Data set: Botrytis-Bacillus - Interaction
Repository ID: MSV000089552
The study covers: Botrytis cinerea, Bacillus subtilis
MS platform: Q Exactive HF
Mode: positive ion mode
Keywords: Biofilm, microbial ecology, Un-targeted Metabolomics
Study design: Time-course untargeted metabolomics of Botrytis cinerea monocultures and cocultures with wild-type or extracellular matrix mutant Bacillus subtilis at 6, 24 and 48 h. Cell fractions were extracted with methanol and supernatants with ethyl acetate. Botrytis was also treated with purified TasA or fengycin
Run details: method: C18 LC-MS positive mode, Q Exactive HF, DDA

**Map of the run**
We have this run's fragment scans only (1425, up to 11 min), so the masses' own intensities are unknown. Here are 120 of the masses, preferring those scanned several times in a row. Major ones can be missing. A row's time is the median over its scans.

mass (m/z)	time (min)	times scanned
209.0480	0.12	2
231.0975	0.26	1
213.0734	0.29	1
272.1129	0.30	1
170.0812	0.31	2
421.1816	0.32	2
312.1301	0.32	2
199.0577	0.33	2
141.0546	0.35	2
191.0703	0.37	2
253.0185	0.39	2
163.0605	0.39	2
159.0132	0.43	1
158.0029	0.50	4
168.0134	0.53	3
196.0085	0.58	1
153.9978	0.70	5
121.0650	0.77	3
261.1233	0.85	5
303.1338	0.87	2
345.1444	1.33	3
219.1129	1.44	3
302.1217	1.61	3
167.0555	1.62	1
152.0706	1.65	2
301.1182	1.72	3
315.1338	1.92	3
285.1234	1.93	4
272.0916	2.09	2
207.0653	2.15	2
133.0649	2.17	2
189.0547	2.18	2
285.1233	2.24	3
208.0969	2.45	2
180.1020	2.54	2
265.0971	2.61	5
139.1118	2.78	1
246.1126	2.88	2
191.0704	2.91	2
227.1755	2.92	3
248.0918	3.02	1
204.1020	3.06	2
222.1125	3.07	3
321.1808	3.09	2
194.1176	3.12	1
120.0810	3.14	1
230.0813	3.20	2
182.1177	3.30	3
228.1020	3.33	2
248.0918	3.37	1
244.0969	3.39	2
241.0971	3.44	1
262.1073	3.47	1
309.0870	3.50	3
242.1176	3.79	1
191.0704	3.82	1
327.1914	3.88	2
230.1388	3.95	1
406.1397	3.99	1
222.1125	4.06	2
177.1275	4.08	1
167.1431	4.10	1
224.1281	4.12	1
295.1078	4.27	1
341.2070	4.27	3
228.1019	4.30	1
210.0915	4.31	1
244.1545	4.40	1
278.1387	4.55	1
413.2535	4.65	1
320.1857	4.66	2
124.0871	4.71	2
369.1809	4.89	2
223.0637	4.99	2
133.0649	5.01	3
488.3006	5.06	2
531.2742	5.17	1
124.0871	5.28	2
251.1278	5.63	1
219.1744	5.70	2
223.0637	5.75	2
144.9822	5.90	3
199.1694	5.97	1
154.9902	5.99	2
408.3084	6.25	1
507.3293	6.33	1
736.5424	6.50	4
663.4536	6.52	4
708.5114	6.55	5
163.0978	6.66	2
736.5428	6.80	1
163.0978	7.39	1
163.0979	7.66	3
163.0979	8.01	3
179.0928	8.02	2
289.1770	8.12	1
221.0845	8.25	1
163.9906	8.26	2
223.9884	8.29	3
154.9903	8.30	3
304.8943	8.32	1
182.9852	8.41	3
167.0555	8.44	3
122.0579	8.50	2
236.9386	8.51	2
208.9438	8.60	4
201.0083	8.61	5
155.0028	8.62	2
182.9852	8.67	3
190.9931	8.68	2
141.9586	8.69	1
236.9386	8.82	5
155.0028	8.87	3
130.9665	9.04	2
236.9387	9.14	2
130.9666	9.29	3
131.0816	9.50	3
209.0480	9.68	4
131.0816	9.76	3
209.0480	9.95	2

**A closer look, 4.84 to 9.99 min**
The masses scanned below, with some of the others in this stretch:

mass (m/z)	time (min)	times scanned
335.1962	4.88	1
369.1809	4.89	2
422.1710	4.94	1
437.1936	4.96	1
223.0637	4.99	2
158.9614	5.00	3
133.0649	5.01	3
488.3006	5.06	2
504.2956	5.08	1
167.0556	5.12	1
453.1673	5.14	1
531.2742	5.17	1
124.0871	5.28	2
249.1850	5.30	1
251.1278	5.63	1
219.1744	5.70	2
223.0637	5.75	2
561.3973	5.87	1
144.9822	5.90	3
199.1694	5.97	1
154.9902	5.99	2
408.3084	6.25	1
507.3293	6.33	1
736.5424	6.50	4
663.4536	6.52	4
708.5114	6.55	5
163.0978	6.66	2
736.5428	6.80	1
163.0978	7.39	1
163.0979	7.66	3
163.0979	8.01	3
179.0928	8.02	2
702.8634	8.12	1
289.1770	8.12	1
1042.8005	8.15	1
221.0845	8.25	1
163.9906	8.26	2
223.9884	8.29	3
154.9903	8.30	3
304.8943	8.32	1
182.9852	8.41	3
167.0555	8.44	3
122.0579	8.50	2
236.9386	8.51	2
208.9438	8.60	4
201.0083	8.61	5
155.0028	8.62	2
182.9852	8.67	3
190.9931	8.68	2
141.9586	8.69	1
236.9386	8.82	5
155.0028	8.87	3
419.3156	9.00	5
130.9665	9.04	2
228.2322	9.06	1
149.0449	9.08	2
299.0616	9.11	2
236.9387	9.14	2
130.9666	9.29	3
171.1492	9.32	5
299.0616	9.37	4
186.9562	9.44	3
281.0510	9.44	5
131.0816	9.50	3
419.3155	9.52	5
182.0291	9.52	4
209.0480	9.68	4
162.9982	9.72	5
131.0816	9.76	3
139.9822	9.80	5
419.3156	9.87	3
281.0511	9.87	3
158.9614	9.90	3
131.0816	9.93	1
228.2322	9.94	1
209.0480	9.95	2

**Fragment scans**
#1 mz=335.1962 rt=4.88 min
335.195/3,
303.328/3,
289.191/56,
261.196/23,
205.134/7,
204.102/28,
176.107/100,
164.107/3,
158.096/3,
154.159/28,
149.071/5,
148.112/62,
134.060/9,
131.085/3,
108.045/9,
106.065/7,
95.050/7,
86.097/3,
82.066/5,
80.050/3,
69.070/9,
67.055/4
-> C18H27N2O4+; most likely C18H26N2O4 as [M+H]+. No structure assigned. Class: Carboxylic acids and derivatives.
Fragment ions:
67.055 C5H7+
69.070 C5H9+
82.066 C5H8N+
95.050 C6H7O+
106.065 C7H8N+
108.045 C6H6NO+
134.060 C8H8NO+
148.112 C10H14N+
149.071 C8H9N2O+
154.159 C10H20N+
176.107 C11H14NO+
204.102 C12H14NO2+
205.134 C12H17N2O+
261.196 C16H25N2O+ (C2H2O3 lost)
289.191 C17H25N2O2+ (CH2O2 lost)
335.195 C18H27N2O4+ (precursor)

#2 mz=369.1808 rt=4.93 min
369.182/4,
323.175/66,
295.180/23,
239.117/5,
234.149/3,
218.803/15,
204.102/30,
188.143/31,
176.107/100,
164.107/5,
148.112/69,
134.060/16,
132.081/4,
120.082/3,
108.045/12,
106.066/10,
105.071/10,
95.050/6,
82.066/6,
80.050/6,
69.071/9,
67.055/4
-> C21H25N2O4+; most likely C21H24N2O4 as [M+H]+. No structure assigned. Class: Carboxylic acids and derivatives.
Fragment ions:
69.071 C5H9+
80.050 C5H6N+
82.066 C5H8N+
95.050 C6H7O+
105.071 C8H9+
106.066 C7H8N+
108.045 C6H6NO+
132.081 C9H10N+
134.060 C8H8NO+
148.112 C10H14N+
164.107 C10H14NO+
176.107 C11H14NO+
188.143 C13H18N+
204.102 C12H14NO2+
369.182 C21H25N2O4+ (precursor)

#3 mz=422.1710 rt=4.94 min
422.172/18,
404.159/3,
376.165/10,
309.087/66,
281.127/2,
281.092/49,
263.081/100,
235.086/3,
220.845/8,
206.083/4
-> C23H24N3O5+; most likely C23H23N3O5 as [M+H]+. No structure assigned.
Fragment ions:
263.081 C16H11N2O2+
281.092 C16H13N2O3+
309.087 C17H13N2O4+
422.172 C23H24N3O5+ (precursor)
Chance of each structure for C23H23N3O5 [M+H]+:
CC(C)CC(NC(=O)c1cc2c([nH]c3ccccc32)c(-c2ccc(CO)o2)n1)C(=O)O (in silico), p=0.11
CCC(C)C(NC(=O)c1cc2c([nH]c3ccccc32)c(-c2ccc(CO)o2)n1)C(=O)O (in silico), p=0.08
other, p=0.81

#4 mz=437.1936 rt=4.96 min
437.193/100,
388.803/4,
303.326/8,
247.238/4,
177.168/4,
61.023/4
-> Ion formula probably C24H30NaO6+. A better scan would help confirm this.

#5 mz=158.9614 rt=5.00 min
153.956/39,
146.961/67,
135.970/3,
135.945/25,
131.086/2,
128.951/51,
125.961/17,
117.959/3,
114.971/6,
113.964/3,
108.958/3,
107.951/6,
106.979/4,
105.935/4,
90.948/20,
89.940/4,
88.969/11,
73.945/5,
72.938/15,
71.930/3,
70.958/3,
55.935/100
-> Likely salt cluster ion.

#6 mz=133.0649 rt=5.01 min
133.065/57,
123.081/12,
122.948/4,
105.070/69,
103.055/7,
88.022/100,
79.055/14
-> Composition C9H9O+; not identified further.

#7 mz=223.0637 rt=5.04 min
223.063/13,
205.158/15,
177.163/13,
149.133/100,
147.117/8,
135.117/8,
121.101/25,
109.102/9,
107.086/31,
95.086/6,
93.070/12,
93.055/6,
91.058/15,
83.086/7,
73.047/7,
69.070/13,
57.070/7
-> Likely metal adduct ion. A better scan would help confirm this.

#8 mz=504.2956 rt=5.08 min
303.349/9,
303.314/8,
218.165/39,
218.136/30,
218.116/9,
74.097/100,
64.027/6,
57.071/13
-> Ion formula probably C28H42NO7+. A better scan would help confirm this.
Fragment ions:
57.071 C4H9+
74.097 C4H12N+

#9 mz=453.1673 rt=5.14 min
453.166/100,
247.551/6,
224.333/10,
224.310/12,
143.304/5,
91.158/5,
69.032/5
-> Ion formula probably C24H30KO6+. Another ion of the same compound would help confirm this.

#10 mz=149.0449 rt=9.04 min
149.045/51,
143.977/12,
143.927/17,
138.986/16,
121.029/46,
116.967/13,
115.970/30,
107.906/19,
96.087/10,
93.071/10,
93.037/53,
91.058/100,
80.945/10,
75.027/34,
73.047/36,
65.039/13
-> Unknown.

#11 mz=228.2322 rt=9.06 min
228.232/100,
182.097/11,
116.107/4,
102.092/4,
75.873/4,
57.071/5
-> Composition C14H30NO+; not identified further.

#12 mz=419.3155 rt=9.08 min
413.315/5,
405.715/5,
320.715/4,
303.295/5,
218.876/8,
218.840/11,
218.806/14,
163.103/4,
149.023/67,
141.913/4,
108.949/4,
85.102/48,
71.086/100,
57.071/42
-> C26H43O4+; most likely C26H42O4 as [M+H]+. No structure assigned. Class: Benzene and substituted derivatives.
Fragment ions:
57.071 C4H9+
71.086 C5H11+
85.102 C6H13+
149.023 C8H5O3+

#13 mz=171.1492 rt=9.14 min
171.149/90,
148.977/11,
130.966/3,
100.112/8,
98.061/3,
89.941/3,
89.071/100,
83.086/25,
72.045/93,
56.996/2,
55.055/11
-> C9H19N2O+; most likely C9H18N2O as [M+H]+. No structure assigned.
Fragment ions:
55.055 C4H7+
72.045 C3H6NO+ (C6H13N lost)
83.086 C6H11+ (C3H8N2O lost)
89.071 C3H9N2O+ (C6H10 lost)
100.112 C6H14N+ (C3H5NO lost)
171.149 C9H19N2O+ (precursor)
Chance of each structure for C9H18N2O [M+H]+:
3-Cyclohexyl-1,1-dimethylurea, CN(C)C(=O)NC1CCCCC1, p=0.28
other, p=0.72

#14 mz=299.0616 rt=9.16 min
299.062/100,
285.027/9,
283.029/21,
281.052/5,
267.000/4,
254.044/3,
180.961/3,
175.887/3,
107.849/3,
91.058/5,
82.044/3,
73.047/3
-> Likely metal adduct ion.

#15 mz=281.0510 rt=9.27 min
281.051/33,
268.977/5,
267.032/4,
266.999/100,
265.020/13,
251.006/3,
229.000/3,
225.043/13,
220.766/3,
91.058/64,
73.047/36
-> Likely siloxane background ion.

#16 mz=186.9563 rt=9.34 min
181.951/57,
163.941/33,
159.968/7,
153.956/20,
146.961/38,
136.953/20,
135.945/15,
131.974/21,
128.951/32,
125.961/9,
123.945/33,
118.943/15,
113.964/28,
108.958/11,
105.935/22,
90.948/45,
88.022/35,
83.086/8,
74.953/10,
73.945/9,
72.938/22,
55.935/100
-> Likely inorganic or metal-containing ion.

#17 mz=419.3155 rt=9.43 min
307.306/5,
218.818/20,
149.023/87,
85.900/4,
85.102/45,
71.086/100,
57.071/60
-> C26H43O4+; most likely C26H42O4 as [M+H]+. No structure assigned. Class: Benzene and substituted derivatives.
Fragment ions:
57.071 C4H9+
71.086 C5H11+
85.102 C6H13+
149.023 C8H5O3+

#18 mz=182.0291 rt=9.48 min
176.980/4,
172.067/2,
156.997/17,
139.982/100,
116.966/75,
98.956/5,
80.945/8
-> Likely inorganic or metal-containing ion.

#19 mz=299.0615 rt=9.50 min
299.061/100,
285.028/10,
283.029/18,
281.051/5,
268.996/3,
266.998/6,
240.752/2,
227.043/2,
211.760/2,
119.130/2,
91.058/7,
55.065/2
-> Likely metal adduct ion.

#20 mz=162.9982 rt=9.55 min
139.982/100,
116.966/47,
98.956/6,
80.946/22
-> Likely inorganic or metal-containing ion.

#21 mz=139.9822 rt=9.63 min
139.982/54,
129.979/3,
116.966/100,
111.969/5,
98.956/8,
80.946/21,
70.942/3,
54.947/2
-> Likely inorganic or metal-containing ion.

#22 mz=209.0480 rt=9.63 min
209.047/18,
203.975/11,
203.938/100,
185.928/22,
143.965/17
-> Likely inorganic or metal-containing ion. A better scan would help confirm this.

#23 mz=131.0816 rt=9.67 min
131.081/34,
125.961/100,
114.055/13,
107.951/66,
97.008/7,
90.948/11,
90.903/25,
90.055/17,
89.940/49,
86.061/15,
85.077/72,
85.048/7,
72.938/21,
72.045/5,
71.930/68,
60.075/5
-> C5H11N2O2+; most likely C5H10N2O2 as [M+H]+. No structure assigned. Some main peaks are unassigned, so the spectrum may be mixed.

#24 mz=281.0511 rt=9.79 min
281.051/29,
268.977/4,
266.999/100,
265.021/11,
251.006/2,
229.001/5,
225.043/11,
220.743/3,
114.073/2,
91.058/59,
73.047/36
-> Likely siloxane background ion.

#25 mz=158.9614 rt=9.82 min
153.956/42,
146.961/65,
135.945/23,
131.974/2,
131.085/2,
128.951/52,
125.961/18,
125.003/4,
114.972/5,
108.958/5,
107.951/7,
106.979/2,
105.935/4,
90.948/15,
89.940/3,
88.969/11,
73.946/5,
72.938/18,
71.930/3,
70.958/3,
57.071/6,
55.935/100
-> Likely salt cluster ion.

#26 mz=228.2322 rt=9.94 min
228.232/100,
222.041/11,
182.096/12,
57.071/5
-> Ion formula probably C14H30NO+. A better scan would help confirm this.

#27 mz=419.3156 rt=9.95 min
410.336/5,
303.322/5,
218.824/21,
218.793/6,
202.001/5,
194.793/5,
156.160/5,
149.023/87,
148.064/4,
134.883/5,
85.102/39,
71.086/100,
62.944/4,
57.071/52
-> C26H43O4+; most likely C26H42O4 as [M+H]+. No structure assigned. Class: Benzene and substituted derivatives.
Fragment ions:
57.071 C4H9+
71.086 C5H11+
85.102 C6H13+
149.023 C8H5O3+

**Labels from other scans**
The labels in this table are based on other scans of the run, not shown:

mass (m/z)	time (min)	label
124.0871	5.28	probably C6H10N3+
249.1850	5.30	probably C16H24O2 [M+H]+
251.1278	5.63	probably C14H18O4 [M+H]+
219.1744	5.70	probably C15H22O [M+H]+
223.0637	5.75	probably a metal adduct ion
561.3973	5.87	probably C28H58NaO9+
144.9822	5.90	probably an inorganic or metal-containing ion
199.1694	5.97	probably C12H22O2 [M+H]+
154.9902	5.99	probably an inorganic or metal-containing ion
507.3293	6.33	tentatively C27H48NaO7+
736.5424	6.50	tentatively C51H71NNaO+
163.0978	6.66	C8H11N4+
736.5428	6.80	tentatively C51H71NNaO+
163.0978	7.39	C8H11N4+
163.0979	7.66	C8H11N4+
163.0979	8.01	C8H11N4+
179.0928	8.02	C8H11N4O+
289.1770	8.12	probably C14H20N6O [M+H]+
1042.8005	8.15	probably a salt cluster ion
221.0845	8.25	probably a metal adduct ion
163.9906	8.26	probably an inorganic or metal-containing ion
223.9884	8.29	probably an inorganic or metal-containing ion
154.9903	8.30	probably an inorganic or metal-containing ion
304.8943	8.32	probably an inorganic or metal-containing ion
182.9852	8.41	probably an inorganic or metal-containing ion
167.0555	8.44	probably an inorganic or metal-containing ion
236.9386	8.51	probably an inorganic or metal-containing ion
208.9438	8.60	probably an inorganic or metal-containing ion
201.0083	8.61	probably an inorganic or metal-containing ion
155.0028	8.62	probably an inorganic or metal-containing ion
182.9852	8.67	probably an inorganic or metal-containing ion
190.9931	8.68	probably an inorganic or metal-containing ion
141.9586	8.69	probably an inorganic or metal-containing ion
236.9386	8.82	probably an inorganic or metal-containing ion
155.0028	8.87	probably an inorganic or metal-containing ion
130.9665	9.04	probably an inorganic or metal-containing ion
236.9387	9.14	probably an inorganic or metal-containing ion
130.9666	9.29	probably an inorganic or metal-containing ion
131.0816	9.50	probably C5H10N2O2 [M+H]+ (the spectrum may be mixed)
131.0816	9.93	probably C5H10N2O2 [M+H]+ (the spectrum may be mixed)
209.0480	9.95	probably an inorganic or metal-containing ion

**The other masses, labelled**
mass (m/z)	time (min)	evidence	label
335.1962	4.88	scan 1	probably C18H26N2O4 [M+H]+
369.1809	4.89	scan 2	probably C21H24N2O4 [M+H]+
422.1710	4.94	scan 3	probably C23H23N3O5 [M+H]+
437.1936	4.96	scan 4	tentatively C24H30NaO6+
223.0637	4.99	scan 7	probably a metal adduct ion
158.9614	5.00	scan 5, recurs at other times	probably a salt cluster ion (perhaps background, or a peak's tail)
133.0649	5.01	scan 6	probably C9H9O+
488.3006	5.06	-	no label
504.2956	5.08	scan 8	tentatively C28H42NO7+
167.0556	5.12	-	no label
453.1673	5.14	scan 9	tentatively C24H30KO6+
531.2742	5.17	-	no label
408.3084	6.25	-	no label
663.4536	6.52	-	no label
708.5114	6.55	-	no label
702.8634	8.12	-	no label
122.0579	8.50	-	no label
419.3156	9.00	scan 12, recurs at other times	probably C26H42O4 [M+H]+ (perhaps background, or a peak's tail)
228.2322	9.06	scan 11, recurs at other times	probably C14H30NO+ (perhaps background, or a peak's tail)
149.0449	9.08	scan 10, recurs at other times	no label (perhaps background, or a peak's tail)
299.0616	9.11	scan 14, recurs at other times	probably a metal adduct ion (perhaps background, or a peak's tail)
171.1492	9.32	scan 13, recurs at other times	probably C9H18N2O [M+H]+ (perhaps background, or a peak's tail)
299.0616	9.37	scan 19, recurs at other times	probably a metal adduct ion (perhaps background, or a peak's tail)
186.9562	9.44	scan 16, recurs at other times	probably an inorganic or metal-containing ion (perhaps background, or a peak's tail)
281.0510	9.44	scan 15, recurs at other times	probably a siloxane background ion (perhaps background, or a peak's tail)
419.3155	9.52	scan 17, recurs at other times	probably C26H42O4 [M+H]+ (perhaps background, or a peak's tail)
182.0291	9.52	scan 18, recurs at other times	probably an inorganic or metal-containing ion (perhaps background, or a peak's tail)
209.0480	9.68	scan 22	probably an inorganic or metal-containing ion
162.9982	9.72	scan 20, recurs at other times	probably an inorganic or metal-containing ion (perhaps background, or a peak's tail)
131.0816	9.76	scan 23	probably C5H10N2O2 [M+H]+ (the spectrum may be mixed)
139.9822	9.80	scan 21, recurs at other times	probably an inorganic or metal-containing ion (perhaps background, or a peak's tail)
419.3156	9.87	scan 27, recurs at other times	probably C26H42O4 [M+H]+ (perhaps background, or a peak's tail)
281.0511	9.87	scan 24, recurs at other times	probably a siloxane background ion (perhaps background, or a peak's tail)
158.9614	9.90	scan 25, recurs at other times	probably a salt cluster ion (perhaps background, or a peak's tail)
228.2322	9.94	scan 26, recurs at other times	tentatively C14H30NO+ (perhaps background, or a peak's tail)